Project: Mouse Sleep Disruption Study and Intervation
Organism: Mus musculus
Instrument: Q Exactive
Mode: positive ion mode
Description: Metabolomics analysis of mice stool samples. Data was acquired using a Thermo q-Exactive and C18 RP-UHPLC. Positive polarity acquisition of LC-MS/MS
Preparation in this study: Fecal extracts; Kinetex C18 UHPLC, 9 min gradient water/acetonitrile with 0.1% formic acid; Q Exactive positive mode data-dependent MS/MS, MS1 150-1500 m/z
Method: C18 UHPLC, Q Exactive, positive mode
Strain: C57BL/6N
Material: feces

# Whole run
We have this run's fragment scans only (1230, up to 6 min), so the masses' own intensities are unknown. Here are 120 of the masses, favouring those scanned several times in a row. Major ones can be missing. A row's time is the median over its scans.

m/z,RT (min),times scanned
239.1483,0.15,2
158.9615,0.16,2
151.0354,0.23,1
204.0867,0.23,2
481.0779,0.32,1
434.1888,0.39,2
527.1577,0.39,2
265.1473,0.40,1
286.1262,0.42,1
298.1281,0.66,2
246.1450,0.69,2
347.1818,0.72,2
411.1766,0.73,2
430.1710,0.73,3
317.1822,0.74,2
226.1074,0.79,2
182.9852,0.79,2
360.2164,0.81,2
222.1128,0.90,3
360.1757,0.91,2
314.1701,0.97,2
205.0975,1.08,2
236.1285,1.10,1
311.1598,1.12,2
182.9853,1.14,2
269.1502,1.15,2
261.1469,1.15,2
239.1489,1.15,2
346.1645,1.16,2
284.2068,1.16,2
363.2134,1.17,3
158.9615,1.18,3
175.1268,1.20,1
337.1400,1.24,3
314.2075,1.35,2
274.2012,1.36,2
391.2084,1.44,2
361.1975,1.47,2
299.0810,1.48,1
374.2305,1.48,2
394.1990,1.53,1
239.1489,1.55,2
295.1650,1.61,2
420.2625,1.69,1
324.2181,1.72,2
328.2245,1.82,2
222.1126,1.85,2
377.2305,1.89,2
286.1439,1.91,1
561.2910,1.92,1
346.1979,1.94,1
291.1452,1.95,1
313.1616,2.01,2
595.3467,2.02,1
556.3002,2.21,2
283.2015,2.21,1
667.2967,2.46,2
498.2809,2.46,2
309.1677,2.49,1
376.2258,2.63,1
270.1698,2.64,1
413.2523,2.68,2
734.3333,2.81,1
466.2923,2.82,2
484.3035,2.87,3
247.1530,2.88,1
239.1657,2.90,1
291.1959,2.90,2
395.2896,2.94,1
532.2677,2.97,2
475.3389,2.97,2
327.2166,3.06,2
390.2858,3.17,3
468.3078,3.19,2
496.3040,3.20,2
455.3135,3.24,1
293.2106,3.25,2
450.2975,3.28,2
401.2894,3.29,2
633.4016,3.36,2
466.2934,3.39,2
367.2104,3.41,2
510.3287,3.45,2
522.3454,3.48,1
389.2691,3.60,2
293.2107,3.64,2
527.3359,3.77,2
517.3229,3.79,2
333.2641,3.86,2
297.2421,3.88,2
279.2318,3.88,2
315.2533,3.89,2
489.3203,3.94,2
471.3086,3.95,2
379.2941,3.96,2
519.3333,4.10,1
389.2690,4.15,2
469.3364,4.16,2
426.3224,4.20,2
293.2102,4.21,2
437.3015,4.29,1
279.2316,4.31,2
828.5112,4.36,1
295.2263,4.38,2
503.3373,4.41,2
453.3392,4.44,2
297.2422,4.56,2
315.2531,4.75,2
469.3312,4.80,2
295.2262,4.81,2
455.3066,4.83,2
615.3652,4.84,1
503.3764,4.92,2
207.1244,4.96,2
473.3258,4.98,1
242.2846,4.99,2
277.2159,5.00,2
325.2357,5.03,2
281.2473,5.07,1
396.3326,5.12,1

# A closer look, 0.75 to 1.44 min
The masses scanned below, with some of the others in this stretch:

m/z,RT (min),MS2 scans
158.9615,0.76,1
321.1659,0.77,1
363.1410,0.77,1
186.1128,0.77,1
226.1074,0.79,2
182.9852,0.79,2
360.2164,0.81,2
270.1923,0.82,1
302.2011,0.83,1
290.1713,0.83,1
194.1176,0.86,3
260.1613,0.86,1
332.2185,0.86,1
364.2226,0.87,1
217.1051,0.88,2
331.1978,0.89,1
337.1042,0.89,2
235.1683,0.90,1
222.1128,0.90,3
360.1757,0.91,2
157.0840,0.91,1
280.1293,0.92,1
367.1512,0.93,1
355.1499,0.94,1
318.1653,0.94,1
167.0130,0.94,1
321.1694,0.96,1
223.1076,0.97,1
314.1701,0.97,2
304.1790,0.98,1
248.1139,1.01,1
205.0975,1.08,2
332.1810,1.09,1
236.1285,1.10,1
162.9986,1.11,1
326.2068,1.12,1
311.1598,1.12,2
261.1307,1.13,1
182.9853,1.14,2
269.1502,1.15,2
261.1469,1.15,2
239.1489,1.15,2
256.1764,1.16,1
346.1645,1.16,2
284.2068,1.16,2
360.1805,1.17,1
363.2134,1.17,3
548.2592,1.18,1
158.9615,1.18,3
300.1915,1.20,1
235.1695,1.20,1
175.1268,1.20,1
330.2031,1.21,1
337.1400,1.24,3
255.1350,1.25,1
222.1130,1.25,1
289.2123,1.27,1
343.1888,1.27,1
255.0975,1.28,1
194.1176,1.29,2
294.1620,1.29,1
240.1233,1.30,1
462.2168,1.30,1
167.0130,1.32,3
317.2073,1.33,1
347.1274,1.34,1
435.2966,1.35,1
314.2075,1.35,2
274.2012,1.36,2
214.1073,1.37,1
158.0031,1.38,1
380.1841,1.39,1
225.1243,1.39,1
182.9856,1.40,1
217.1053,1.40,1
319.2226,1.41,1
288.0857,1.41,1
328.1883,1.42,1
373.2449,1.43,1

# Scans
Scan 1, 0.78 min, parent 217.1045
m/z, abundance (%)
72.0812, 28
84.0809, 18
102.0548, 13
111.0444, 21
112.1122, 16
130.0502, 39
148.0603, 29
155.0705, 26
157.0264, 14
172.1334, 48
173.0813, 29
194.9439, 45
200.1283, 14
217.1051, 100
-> Ion formula probably C9H14N4NaO+. This spectrum alone may not be enough to confirm it.

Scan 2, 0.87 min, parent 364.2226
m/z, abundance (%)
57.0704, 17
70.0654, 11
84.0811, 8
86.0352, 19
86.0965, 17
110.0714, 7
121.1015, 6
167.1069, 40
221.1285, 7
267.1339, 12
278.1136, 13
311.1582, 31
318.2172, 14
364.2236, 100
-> Precursor loses CH2O2 to 318.2172. By mass alone: 121.1015 C9H13+, 86.0965 C5H12N+, 84.0811 C5H10N+, 70.0654 C4H8N+, 57.0704 C4H9+.

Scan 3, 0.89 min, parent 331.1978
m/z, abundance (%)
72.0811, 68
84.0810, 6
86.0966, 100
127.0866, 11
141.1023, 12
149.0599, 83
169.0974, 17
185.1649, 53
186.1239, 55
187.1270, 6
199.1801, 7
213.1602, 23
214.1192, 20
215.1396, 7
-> Tentatively Asn-Val-Val, CC(C)C(NC(=O)C(NC(=O)C(N)CC(N)=O)C(C)C)C(=O)O or a related isomer (C14H26N4O5, [M+H]+). Estimated probability 0.52. Class: Polypeptides.
Peak assignments: 215.1396: C10H19N2O3+ | 214.1192: C9H16N3O3+ | 213.1602: C11H21N2O2+ | 199.1801: C11H23N2O+ | 186.1239: C8H16N3O2+ | 185.1649: C10H21N2O+ | 169.0974: C8H13N2O2+ | 149.0599: C9H9O2+ | 141.1023: C7H13N2O+ | 127.0866: C6H11N2O+ | 86.0966: C5H12N+ | 84.0810: C5H10N+ | 72.0811: C4H10N+
Ranked candidates for C14H26N4O5 [M+H]+: Asn-Val-Val, CC(C)C(NC(=O)C(NC(=O)C(N)CC(N)=O)C(C)C)C(=O)O 0.37 | not listed 0.63

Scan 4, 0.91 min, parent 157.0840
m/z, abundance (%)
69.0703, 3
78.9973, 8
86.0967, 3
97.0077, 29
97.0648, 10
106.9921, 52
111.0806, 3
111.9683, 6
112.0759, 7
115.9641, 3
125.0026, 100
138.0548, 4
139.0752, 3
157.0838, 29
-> Ion formula probably C6H14NaO3+. Some main peaks are unassigned, so the spectrum may be mixed.

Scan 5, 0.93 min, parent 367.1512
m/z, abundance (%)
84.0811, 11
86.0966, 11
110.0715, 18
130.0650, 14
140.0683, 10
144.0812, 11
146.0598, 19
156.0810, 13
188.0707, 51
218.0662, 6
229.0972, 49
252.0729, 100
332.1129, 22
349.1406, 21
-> [M+H]+ of C17H22N2O7; probably 1-beta-D-Glucopyranosyl-L-tryptophan, NC(Cc1cn(C2OC(CO)C(O)C(O)C2O)c2ccccc12)C(=O)O or a near isomer. Estimated probability 0.71.
Peak assignments: 349.1406: C17H21N2O6+ (H2O lost) | 332.1129: C17H18NO6+ (H2O + NH3 lost) | 252.0729: C11H12N2O5+• | 229.0972: C13H13N2O2+ | 218.0662: C8H12NO6+ | 188.0707: C11H10NO2+ | 156.0810: C11H10N+ | 146.0598: C9H8NO+ | 144.0812: C10H10N+ | 130.0650: C9H8N+ | 86.0966: C5H12N+ | 84.0811: C5H10N+
Ranked candidates for C17H22N2O7 [M+H]+: 1-beta-D-Glucopyranosyl-L-tryptophan, NC(Cc1cn(C2OC(CO)C(O)C(O)C2O)c2ccccc12)C(=O)O 0.17 | Tryptophan 2-C-mannoside, NC(Cc1c(C2OC(CO)C(O)C(O)C2O)[nH]c2ccccc12)C(=O)O 0.11 | not listed 0.72

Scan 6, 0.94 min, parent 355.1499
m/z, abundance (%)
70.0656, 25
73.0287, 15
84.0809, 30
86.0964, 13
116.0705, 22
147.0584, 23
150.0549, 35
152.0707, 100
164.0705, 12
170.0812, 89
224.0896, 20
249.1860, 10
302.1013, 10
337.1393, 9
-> Ion C16H23N2O7+, likely [M+H]+ of C16H22N2O7; structure open. Estimated probability 0.79.
Peak assignments: 337.1393: C16H21N2O6+ (H2O lost) | 302.1013: C16H16NO5+ (2 H2O + NH3 lost) | 170.0812: C8H12NO3+ | 164.0705: C9H10NO2+ | 152.0707: C8H10NO2+ | 150.0549: C8H8NO2+ | 116.0705: C5H10NO2+ | 86.0964: C5H12N+ | 84.0809: C5H10N+ | 73.0287: C3H5O2+ | 70.0656: C4H8N+

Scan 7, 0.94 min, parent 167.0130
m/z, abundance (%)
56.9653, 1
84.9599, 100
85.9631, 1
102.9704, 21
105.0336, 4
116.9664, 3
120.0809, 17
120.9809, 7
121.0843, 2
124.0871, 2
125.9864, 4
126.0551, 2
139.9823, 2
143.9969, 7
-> Probably not a sample metabolite as such: calcium adduct ion, CaC5H7N2O2+. Estimated probability 0.86.

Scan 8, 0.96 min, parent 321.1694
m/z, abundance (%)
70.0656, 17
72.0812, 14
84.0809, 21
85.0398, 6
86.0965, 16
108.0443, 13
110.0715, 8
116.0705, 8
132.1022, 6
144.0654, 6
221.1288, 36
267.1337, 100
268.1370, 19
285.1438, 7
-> By mass alone: 144.0654 C6H10NO3+, 116.0705 C5H10NO2+, 86.0965 C5H12N+, 85.0398 C3H5N2O+, 84.0809 C5H10N+, 72.0812 C4H10N+, 70.0656 C4H8N+.

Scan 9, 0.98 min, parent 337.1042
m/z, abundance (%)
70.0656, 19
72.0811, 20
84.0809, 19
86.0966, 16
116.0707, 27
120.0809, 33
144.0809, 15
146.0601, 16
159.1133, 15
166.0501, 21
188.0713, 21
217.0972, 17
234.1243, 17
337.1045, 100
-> By mass alone: 144.0809 C10H10N+, 120.0809 C8H10N+, 116.0707 C5H10NO2+, 86.0966 C5H12N+, 84.0809 C5H10N+, 72.0811 C4H10N+, 70.0656 C4H8N+. Ranked ion formulas (unconfirmed): C15H17N2O7+ 0.20.

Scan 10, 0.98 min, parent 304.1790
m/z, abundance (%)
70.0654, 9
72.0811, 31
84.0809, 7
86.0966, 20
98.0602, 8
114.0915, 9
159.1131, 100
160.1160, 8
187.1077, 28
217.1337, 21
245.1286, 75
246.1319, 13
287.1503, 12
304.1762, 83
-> Ion formula probably C15H22N5O2+. Estimated probability 0.68.
Peak assignments: 304.1762: C15H22N5O2+ precursor | 287.1503: C15H19N4O2+ (NH3 lost) | 245.1286: C14H17N2O2+ (CH5N3 lost) | 217.1337: C13H17N2O+ (C2H5N3O lost) | 159.1131: C7H15N2O2+ | 114.0915: C6H12NO+ | 98.0602: C5H8NO+ | 86.0966: C5H12N+ | 84.0809: C5H10N+ | 72.0811: C4H10N+ | 70.0654: C4H8N+
Ranked candidates for C15H21N5O2 [M+H]+: N=C(N)NCCCC1NC(=O)C(Cc2ccccc2)NC1=O 0.35 | not listed 0.65

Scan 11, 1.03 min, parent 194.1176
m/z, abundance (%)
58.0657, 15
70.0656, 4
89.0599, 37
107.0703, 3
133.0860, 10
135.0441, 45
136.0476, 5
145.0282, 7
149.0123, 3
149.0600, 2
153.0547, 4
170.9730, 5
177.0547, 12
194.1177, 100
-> Ion formula C11H16NO2+; adduct and structure open. Estimated probability 0.93.
Peak assignments: 194.1177: C11H16NO2+ precursor | 149.0600: C9H9O2+ (C2H7N lost) | 135.0441: C8H7O2+ (C3H9N lost) | 70.0656: C4H8N+ | 58.0657: C3H8N+
Ranked candidates for C11H16NO2 [M]+: (4-carboxyphenyl)methyl-trimethylazanium, C[N+](C)(C)Cc1ccc(C(=O)O)cc1 0.10 | not listed 0.90

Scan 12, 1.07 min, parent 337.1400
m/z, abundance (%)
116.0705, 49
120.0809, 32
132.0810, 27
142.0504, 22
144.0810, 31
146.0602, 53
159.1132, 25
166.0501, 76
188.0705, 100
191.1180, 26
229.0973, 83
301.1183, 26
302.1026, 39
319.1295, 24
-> Ion C16H21N2O6+, likely [M+H]+ of C16H20N2O6; structure open. Estimated probability 0.93.
Peak assignments: 319.1295: C16H19N2O5+ (H2O lost) | 302.1026: C16H16NO5+ (H2O + NH3 lost) | 301.1183: C16H17N2O4+ (2 H2O lost) | 229.0973: C13H13N2O2+ | 191.1180: C11H15N2O+ | 188.0705: C11H10NO2+ | 166.0501: C8H8NO3+ | 159.1132: C7H15N2O2+ | 146.0602: C9H8NO+ | 144.0810: C10H10N+ | 142.0504: C6H8NO3+ | 132.0810: C9H10N+ | 120.0809: C8H10N+ | 116.0705: C5H10NO2+

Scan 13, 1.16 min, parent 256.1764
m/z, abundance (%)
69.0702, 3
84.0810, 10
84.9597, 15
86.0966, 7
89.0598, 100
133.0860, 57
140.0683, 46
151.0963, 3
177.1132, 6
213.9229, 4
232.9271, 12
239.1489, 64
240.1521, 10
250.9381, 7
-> Likely pentaethylene glycol, OCCOCCOCCOCCOCCO (C10H22O6, [M+NH4]+). Estimated probability 0.81. Class: Organooxygen compounds.
Peak assignments: 239.1489: C10H23O6+ (NH3 lost) | 177.1132: C8H17O4+ (piece *CCOCCOCCOCCO) | 133.0860: C6H13O3+ (piece *CCOCCOCCO) | 89.0598: C4H9O2+ (piece *CCOCCO)
Ranked candidates for C10H22O6 [M+NH4]+: pentaethylene glycol, OCCOCCOCCOCCOCCO 0.81 | not listed 0.19

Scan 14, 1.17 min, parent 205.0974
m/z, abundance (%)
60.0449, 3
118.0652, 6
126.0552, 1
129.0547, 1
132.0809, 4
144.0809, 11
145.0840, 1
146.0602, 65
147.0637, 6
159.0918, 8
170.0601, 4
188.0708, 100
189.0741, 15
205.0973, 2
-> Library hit: Tryptophan; C11H12N2O2; [M+H]+; NC(Cc1c[nH]c2ccccc12)C(=O)O. Alternative with the same formula: O=C(O)CNCc1c[nH]c2ccccc12. Belongs to Indoles and derivatives.
Peak assignments: 205.0973: C11H13N2O2+ precursor | 188.0708: C11H10NO2+ (NH3 lost) | 170.0601: C11H8NO+ (H2O + NH3 lost) | 159.0918: C10H11N2+ (CH2O2 lost) | 146.0602: C9H8NO+ (C2H5NO lost) | 144.0809: C10H10N+ (CH3NO2 lost) | 132.0809: C9H10N+ (C2H3NO2 lost) | 118.0652: C8H8N+ (C3H5NO2 lost)

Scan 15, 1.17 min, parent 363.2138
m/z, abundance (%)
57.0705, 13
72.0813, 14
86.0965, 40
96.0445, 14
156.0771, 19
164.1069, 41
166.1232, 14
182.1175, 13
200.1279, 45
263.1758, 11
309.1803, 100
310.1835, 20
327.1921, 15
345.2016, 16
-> Ion C16H31N2O7+, likely [M+H]+ of C16H30N2O7; structure open. Estimated probability 0.96.
Peak assignments: 345.2016: C16H29N2O6+ (H2O lost) | 327.1921: C16H27N2O5+ (2 H2O lost) | 309.1803: C16H25N2O4+ (3 H2O lost) | 263.1758: C15H23N2O2+ | 200.1279: C10H18NO3+ | 182.1175: C10H16NO2+ | 166.1232: C10H16NO+ | 164.1069: C10H14NO+ | 96.0445: C5H6NO+ | 86.0965: C5H12N+ | 72.0813: C4H10N+ | 57.0705: C4H9+

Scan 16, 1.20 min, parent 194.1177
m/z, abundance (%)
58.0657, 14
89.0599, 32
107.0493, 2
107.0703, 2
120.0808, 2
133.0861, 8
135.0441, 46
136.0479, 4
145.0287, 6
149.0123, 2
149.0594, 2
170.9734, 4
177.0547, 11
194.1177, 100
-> Ion formula C11H16NO2+; adduct and structure open. Estimated probability 0.93.
Peak assignments: 194.1177: C11H16NO2+ precursor | 135.0441: C8H7O2+ (C3H9N lost) | 120.0808: C8H10N+ (C3H6O2 lost) | 107.0493: C7H7O+ (C4H9NO lost) | 58.0657: C3H8N+
Ranked candidates for C11H16NO2 [M]+: (4-carboxyphenyl)methyl-trimethylazanium, C[N+](C)(C)Cc1ccc(C(=O)O)cc1 0.10 | not listed 0.90

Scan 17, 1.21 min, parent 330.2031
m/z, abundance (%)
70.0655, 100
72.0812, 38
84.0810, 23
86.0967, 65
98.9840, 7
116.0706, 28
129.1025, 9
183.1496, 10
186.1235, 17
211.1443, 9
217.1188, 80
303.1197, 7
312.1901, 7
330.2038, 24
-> Tentatively Ile-Pro-Thr, CCC(C)C(N)C(=O)N1CCCC1C(=O)NC(C(=O)O)C(C)O or a related isomer (C15H27N3O5, [M+H]+). Estimated probability 0.59. Class: Carboxylic acids and derivatives.
Peak assignments: 330.2038: C15H28N3O5+ precursor | 217.1188: C9H17N2O4+ | 211.1443: C11H19N2O2+ | 186.1235: C8H16N3O2+ | 183.1496: C10H19N2O+ | 129.1025: C6H13N2O+ | 116.0706: C5H10NO2+ | 86.0967: C5H12N+ | 84.0810: C5H10N+ | 72.0812: C4H10N+ | 70.0655: C4H8N+

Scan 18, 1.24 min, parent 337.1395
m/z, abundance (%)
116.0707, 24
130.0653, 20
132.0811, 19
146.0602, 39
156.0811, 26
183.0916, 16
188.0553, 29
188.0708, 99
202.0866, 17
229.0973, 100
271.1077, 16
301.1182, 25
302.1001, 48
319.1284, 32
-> Ion C16H21N2O6+, likely [M+H]+ of C16H20N2O6; structure open. This scan alone may not settle the call. Estimated probability 0.86.
Peak assignments: 319.1284: C16H19N2O5+ (H2O lost) | 301.1182: C16H17N2O4+ (2 H2O lost) | 271.1077: C15H15N2O3+ | 229.0973: C13H13N2O2+ | 202.0866: C12H12NO2+ | 188.0708: C11H10NO2+ | 188.0553: C7H10NO5+ | 183.0916: C12H11N2+ | 156.0811: C11H10N+ | 146.0602: C9H8NO+ | 132.0811: C9H10N+ | 130.0653: C9H8N+ | 116.0707: C5H10NO2+

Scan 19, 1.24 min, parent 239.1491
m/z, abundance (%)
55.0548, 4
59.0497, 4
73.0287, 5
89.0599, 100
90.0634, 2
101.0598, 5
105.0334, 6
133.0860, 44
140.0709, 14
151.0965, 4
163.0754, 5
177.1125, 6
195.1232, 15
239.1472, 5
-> Appears at about the same time as scan 13, and the two masses fit one molecule, C10H22O6, as [M+NH4]+ there and [M+H]+ here. The ion is then C10H23O6+.
Peak assignments: 239.1472: C10H23O6+ precursor | 195.1232: C8H19O5+ (C2H4O lost) | 177.1125: C8H17O4+ (C2H6O2 lost) | 151.0965: C6H15O4+ (C4H8O2 lost) | 133.0860: C6H13O3+ | 105.0334: C7H5O+ | 101.0598: C5H9O2+ | 89.0599: C4H9O2+ | 73.0287: C3H5O2+

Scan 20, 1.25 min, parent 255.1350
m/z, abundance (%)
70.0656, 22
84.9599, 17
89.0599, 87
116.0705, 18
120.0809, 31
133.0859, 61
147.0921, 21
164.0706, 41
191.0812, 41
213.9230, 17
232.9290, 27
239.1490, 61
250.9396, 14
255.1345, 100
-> Ion formula probably C12H19N2O4+. Estimated probability 0.53.
Peak assignments: 255.1345: C12H19N2O4+ precursor | 191.0812: C10H11N2O2+ | 164.0706: C9H10NO2+ (C3H9NO2 lost) | 147.0921: C9H11N2+ | 133.0859: C6H13O3+ | 120.0809: C8H10N+ | 116.0705: C5H10NO2+ | 89.0599: C4H9O2+ | 70.0656: C4H8N+

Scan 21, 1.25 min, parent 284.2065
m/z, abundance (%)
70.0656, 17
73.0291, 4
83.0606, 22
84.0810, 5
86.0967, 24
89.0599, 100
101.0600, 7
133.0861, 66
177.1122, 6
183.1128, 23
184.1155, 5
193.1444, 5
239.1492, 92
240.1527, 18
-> Ion formula C12H30NO6+; adduct and structure open. Estimated probability 0.98. Class: Organooxygen compounds.
Peak assignments: 239.1492: C10H23O6+ (C2H7N lost) | 193.1444: C9H21O4+ (C3H9NO2 lost) | 133.0861: C6H13O3+ | 101.0600: C5H9O2+ | 89.0599: C4H9O2+ | 73.0291: C3H5O2+

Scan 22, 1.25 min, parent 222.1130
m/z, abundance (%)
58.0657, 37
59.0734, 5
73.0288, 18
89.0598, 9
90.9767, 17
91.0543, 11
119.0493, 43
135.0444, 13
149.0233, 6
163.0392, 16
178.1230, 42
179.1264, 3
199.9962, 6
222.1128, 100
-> Ion formula C12H16NO3+; adduct and structure open. Estimated probability 1.00.
Peak assignments: 222.1128: C12H16NO3+ precursor | 178.1230: C11H16NO+ (CO2 lost) | 163.0392: C9H7O3+ (C3H9N lost) | 149.0233: C8H5O3+ (C4H11N lost) | 135.0444: C8H7O2+ (C4H9NO lost) | 119.0493: C8H7O+ | 91.0543: C7H7+ | 73.0288: C3H5O2+ | 58.0657: C3H8N+
Ranked candidates for C12H16NO3 [M]+: C[N+](C)(C)CC(=O)c1ccc(C(=O)O)cc1 (in silico) 0.09 | C[N+](C)(C)C(C(=O)O)C(=O)c1ccccc1 (in silico) 0.07 | not listed 0.84

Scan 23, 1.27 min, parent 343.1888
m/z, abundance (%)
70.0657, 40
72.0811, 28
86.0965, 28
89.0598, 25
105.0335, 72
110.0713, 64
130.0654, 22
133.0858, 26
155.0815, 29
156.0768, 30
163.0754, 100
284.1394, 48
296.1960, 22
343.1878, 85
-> Ion C17H23N6O2+, likely [M+H]+ of C17H22N6O2; structure open. This scan alone may not settle the call. Estimated probability 0.86.
Peak assignments: 343.1878: C17H23N6O2+ precursor | 284.1394: C16H18N3O2+ (CH5N3 lost) | 163.0754: C10H11O2+ | 156.0768: C6H10N3O2+ | 155.0815: C7H11N2O2+ | 130.0654: C9H8N+ | 110.0713: C5H8N3+ | 105.0335: C7H5O+ | 86.0965: C5H12N+ | 72.0811: C4H10N+ | 70.0657: C4H8N+
Ranked candidates for C17H22N6O2 [M+H]+: NC(N)=NCCCC1NC(=O)C(Cc2c[nH]c3ccccc23)NC1=O 0.40 | not listed 0.60

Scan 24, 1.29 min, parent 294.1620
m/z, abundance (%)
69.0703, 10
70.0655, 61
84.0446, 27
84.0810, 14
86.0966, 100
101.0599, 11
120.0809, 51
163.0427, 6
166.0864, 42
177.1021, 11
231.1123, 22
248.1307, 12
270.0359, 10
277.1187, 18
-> By mass alone: 120.0809 C8H10N+, 86.0966 C5H12N+, 84.0810 C5H10N+, 84.0446 C4H6NO+, 70.0655 C4H8N+, 69.0703 C5H9+.

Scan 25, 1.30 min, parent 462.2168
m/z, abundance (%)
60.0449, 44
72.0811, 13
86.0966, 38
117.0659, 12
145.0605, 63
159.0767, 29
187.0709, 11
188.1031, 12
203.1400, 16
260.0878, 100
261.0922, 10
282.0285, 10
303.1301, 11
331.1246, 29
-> Ion formula probably C18H32N5O9+. This scan alone may not settle the call. Estimated probability 0.51.
Peak assignments: 331.1246: C12H19N4O7+ | 303.1301: C11H19N4O6+ | 260.0878: C9H14N3O6+ | 203.1400: C9H19N2O3+ | 188.1031: C7H14N3O3+ | 187.0709: C7H11N2O4+ | 159.0767: C6H11N2O3+ | 145.0605: C5H9N2O3+ | 117.0659: C4H9N2O2+ | 86.0966: C5H12N+ | 72.0811: C4H10N+ | 60.0449: C2H6NO+

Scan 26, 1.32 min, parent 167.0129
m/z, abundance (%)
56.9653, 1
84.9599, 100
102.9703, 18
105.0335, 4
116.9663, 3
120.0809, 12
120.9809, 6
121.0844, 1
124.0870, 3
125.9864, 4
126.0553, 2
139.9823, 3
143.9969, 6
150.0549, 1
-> Probably not a sample metabolite as such: calcium adduct ion, CaC5H7N2O2+. Estimated probability 0.86.

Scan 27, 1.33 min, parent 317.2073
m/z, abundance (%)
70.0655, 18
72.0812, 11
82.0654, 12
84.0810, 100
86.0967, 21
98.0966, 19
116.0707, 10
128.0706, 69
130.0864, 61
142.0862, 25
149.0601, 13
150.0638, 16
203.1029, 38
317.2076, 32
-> Ion C15H29N2O5+, likely [M+H]+ of C15H28N2O5; structure open. Estimated probability 0.86. Class: Carboxylic acids and derivatives.
Peak assignments: 317.2076: C15H29N2O5+ precursor | 203.1029: C8H15N2O4+ | 149.0601: C9H9O2+ | 142.0862: C7H12NO2+ | 130.0864: C6H12NO2+ | 128.0706: C6H10NO2+ | 116.0707: C5H10NO2+ | 98.0966: C6H12N+ | 86.0967: C5H12N+ | 84.0810: C5H10N+ | 82.0654: C5H8N+ | 72.0812: C4H10N+ | 70.0655: C4H8N+

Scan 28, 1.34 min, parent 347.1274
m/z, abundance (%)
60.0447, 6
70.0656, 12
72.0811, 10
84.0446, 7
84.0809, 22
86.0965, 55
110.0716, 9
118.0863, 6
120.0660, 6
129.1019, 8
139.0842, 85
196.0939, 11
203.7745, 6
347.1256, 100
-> Ion formula probably C14H23N2O6S+. Another ion of the same compound would help confirm this. Estimated probability 0.54.
Peak assignments: 347.1256: C14H23N2O6S+ precursor | 129.1019: C6H13N2O+ | 120.0660: C4H10NO3+ | 118.0863: C5H12NO2+ | 86.0965: C5H12N+ | 84.0809: C5H10N+ | 84.0446: C4H6NO+ | 72.0811: C4H10N+ | 70.0656: C4H8N+ | 60.0447: C2H6NO+

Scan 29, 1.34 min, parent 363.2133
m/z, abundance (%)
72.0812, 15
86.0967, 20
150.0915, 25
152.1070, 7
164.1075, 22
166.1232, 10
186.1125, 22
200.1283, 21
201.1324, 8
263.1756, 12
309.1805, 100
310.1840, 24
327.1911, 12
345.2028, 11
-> Ion C16H31N2O7+, likely [M+H]+ of C16H30N2O7; structure open. Estimated probability 0.84.
Peak assignments: 345.2028: C16H29N2O6+ (H2O lost) | 327.1911: C16H27N2O5+ (2 H2O lost) | 309.1805: C16H25N2O4+ (3 H2O lost) | 263.1756: C15H23N2O2+ | 200.1283: C10H18NO3+ | 186.1125: C9H16NO3+ | 166.1232: C10H16NO+ | 164.1075: C10H14NO+ | 152.1070: C9H14NO+ | 150.0915: C9H12NO+ | 86.0967: C5H12N+ | 72.0812: C4H10N+

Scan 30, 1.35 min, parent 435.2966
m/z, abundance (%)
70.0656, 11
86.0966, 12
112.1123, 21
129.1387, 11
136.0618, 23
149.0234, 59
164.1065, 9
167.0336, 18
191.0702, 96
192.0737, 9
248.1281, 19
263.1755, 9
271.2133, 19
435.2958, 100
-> Ion formula probably C23H39N4O4+. This scan alone may not settle the call. Estimated probability 0.54.
Peak assignments: 435.2958: C23H39N4O4+ precursor | 271.2133: C13H27N4O2+ | 263.1755: C15H23N2O2+ | 248.1281: C14H18NO3+ | 191.0702: C11H11O3+ | 167.0336: C8H7O4+ | 164.1065: C10H14NO+ | 149.0234: C8H5O3+ | 129.1387: C7H17N2+ | 112.1123: C7H14N+ | 86.0966: C5H12N+ | 70.0656: C4H8N+

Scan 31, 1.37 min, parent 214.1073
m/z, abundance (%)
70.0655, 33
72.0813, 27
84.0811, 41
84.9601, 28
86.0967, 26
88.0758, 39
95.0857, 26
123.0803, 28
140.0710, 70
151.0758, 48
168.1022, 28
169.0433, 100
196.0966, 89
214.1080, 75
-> Ion formula C10H16NO4+; adduct and structure open. Estimated probability 1.00.
Peak assignments: 214.1080: C10H16NO4+ precursor | 196.0966: C10H14NO3+ (H2O lost) | 168.1022: C9H14NO2+ (CH2O2 lost) | 151.0758: C9H11O2+ (CH5NO2 lost) | 140.0710: C7H10NO2+ (C3H6O2 lost) | 123.0803: C8H11O+ (C2H5NO3 lost) | 95.0857: C7H11+ | 88.0758: C4H10NO+ | 86.0967: C5H12N+ | 84.0811: C5H10N+ | 72.0813: C4H10N+ | 70.0655: C4H8N+
Ranked candidates for C10H12O4 [M+NH4]+: Cantharidin, CC12C(=O)OC(=O)C1(C)C1CCC2O1 0.11 | not listed 0.89

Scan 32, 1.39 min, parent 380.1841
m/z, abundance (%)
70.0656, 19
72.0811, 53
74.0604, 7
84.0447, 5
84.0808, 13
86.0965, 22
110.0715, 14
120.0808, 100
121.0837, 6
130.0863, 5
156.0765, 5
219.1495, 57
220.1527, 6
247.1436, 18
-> Tentatively Val-Phe-Asp, CC(C)C(N)C(=O)NC(Cc1ccccc1)C(=O)NC(CC(=O)O)C(=O)O or a related isomer (C18H25N3O6, [M+H]+). Estimated probability 0.62. Class: Polypeptides.
Peak assignments: 247.1436: C14H19N2O2+ | 219.1495: C13H19N2O+ | 156.0765: C6H10N3O2+ | 130.0863: C6H12NO2+ | 120.0808: C8H10N+ | 110.0715: C5H8N3+ | 86.0965: C5H12N+ | 84.0808: C5H10N+ | 84.0447: C4H6NO+ | 74.0604: C3H8NO+ | 72.0811: C4H10N+ | 70.0656: C4H8N+

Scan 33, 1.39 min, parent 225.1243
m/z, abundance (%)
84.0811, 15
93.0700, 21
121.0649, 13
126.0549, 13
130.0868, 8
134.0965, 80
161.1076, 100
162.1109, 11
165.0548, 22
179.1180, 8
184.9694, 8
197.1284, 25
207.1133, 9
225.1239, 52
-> Ion C11H17N2O3+, likely [M+H]+ of C11H16N2O3; structure open. Estimated probability 0.80. Class: Carboxylic acids and derivatives.
Peak assignments: 225.1239: C11H17N2O3+ precursor | 207.1133: C11H15N2O2+ (H2O lost) | 197.1284: C10H17N2O2+ (CO lost) | 179.1180: C10H15N2O+ (CH2O2 lost) | 165.0548: C9H9O3+ (C2H8N2 lost) | 161.1076: C10H13N2+ (CH2O2 + H2O lost) | 134.0965: C9H12N+ (C2H5NO3 lost) | 130.0868: C6H12NO2+ (C5H5NO lost) | 126.0549: C6H8NO2+ (C5H9NO lost) | 121.0649: C8H9O+ | 93.0700: C7H9+ | 84.0811: C5H10N+
Ranked candidates for C11H16N2O3 [M+H]+: 2-amino-6-(2-formylpyrrol-1-yl)hexanoic acid, NC(CCCCn1cccc1C=O)C(=O)O 0.20 | O=CNC(CCCCn1cccc1)C(=O)O (in silico) 0.05 | not listed 0.75

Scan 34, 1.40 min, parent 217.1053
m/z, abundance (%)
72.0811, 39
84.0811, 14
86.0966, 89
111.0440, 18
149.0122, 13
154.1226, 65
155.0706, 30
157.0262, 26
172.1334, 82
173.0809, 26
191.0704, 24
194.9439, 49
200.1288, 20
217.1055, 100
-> Ion formula probably C9H14N4NaO+. This scan alone may not settle the call.

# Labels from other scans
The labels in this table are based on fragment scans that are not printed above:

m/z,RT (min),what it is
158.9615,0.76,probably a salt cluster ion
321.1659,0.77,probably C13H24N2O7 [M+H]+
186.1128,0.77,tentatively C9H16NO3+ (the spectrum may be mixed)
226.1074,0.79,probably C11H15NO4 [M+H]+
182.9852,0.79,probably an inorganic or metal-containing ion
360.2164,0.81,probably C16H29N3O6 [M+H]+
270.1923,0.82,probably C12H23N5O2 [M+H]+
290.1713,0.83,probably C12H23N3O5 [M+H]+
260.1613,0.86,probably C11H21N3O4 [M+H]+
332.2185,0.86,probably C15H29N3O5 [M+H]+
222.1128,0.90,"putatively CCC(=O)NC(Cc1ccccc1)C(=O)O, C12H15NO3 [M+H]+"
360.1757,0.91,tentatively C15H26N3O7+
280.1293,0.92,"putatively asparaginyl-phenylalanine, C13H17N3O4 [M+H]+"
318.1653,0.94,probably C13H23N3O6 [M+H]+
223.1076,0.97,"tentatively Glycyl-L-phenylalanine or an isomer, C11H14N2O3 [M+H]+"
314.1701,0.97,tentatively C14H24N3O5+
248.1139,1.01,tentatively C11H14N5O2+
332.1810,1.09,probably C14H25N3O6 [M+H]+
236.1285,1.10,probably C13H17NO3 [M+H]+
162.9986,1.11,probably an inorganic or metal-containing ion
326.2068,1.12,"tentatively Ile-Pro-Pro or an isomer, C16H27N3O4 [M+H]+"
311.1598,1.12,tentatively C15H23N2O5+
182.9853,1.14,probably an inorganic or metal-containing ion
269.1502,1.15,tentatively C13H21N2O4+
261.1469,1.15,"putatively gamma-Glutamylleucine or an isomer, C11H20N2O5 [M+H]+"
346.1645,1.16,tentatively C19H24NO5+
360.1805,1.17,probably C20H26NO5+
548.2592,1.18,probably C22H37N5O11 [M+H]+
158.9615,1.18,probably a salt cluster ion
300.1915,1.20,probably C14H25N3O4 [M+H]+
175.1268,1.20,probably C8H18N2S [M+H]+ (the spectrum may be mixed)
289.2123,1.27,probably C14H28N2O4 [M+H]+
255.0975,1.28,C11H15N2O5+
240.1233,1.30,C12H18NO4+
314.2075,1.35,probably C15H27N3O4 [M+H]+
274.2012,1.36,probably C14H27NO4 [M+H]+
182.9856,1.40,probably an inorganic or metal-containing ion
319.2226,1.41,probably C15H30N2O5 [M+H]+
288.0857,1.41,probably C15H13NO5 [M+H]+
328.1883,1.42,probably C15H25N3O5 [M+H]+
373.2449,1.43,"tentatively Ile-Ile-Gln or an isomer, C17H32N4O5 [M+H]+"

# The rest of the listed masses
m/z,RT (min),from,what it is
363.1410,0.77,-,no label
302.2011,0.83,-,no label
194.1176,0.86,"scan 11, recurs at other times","C11H16NO2+ (perhaps background, or a peak's tail)"
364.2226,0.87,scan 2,no label
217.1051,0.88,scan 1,tentatively C9H14N4NaO+
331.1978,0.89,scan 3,"tentatively Asn-Val-Val or an isomer, C14H26N4O5 [M+H]+"
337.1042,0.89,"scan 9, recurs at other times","no label (perhaps background, or a peak's tail)"
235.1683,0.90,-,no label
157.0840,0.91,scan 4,tentatively C6H14NaO3+ (the spectrum may be mixed)
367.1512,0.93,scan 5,"likely 1-beta-D-Glucopyranosyl-L-tryptophan or an isomer, C17H22N2O7 [M+H]+"
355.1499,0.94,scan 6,probably C16H22N2O7 [M+H]+
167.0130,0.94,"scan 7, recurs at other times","probably a calcium adduct ion (perhaps background, or a peak's tail)"
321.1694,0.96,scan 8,no label
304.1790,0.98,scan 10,tentatively C15H22N5O2+
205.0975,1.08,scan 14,"putatively Tryptophan or an isomer, C11H12N2O2 [M+H]+"
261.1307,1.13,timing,"probably [M+Na]+ of the molecule that gives 256.1764 (likely pentaethylene glycol), usually a lab contaminant"
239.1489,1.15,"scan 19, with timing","probably [M+H]+ of the molecule that gives 256.1764 (likely pentaethylene glycol), usually a lab contaminant"
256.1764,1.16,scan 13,"likely pentaethylene glycol, C10H22O6 [M+NH4]+, usually a lab contaminant"
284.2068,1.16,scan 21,C12H30NO6+
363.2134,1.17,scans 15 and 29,probably C16H30N2O7 [M+H]+
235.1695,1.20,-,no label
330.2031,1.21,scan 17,"tentatively Ile-Pro-Thr or an isomer, C15H27N3O5 [M+H]+"
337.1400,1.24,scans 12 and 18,probably C16H20N2O6 [M+H]+
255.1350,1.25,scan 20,tentatively C12H19N2O4+
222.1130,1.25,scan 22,C12H16NO3+
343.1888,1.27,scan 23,probably C17H22N6O2 [M+H]+
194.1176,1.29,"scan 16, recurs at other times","C11H16NO2+ (perhaps background, or a peak's tail)"
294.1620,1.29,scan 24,no label
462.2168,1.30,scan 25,tentatively C18H32N5O9+
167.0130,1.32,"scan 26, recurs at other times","probably a calcium adduct ion (perhaps background, or a peak's tail)"
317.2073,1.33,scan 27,probably C15H28N2O5 [M+H]+
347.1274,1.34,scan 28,tentatively C14H23N2O6S+
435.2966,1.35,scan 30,tentatively C23H39N4O4+
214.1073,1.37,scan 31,C10H16NO4+
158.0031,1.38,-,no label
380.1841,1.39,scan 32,"tentatively Val-Phe-Asp or an isomer, C18H25N3O6 [M+H]+"
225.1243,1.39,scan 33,probably C11H16N2O3 [M+H]+
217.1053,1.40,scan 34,tentatively C9H14N4NaO+

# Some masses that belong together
- At 1.16 min, 3 masses probably come from one molecule, likely pentaethylene glycol (C10H22O6), usually a lab contaminant: 256.1764 [M+NH4]+, 239.1489 [M+H]+ and 261.1307 [M+Na]+.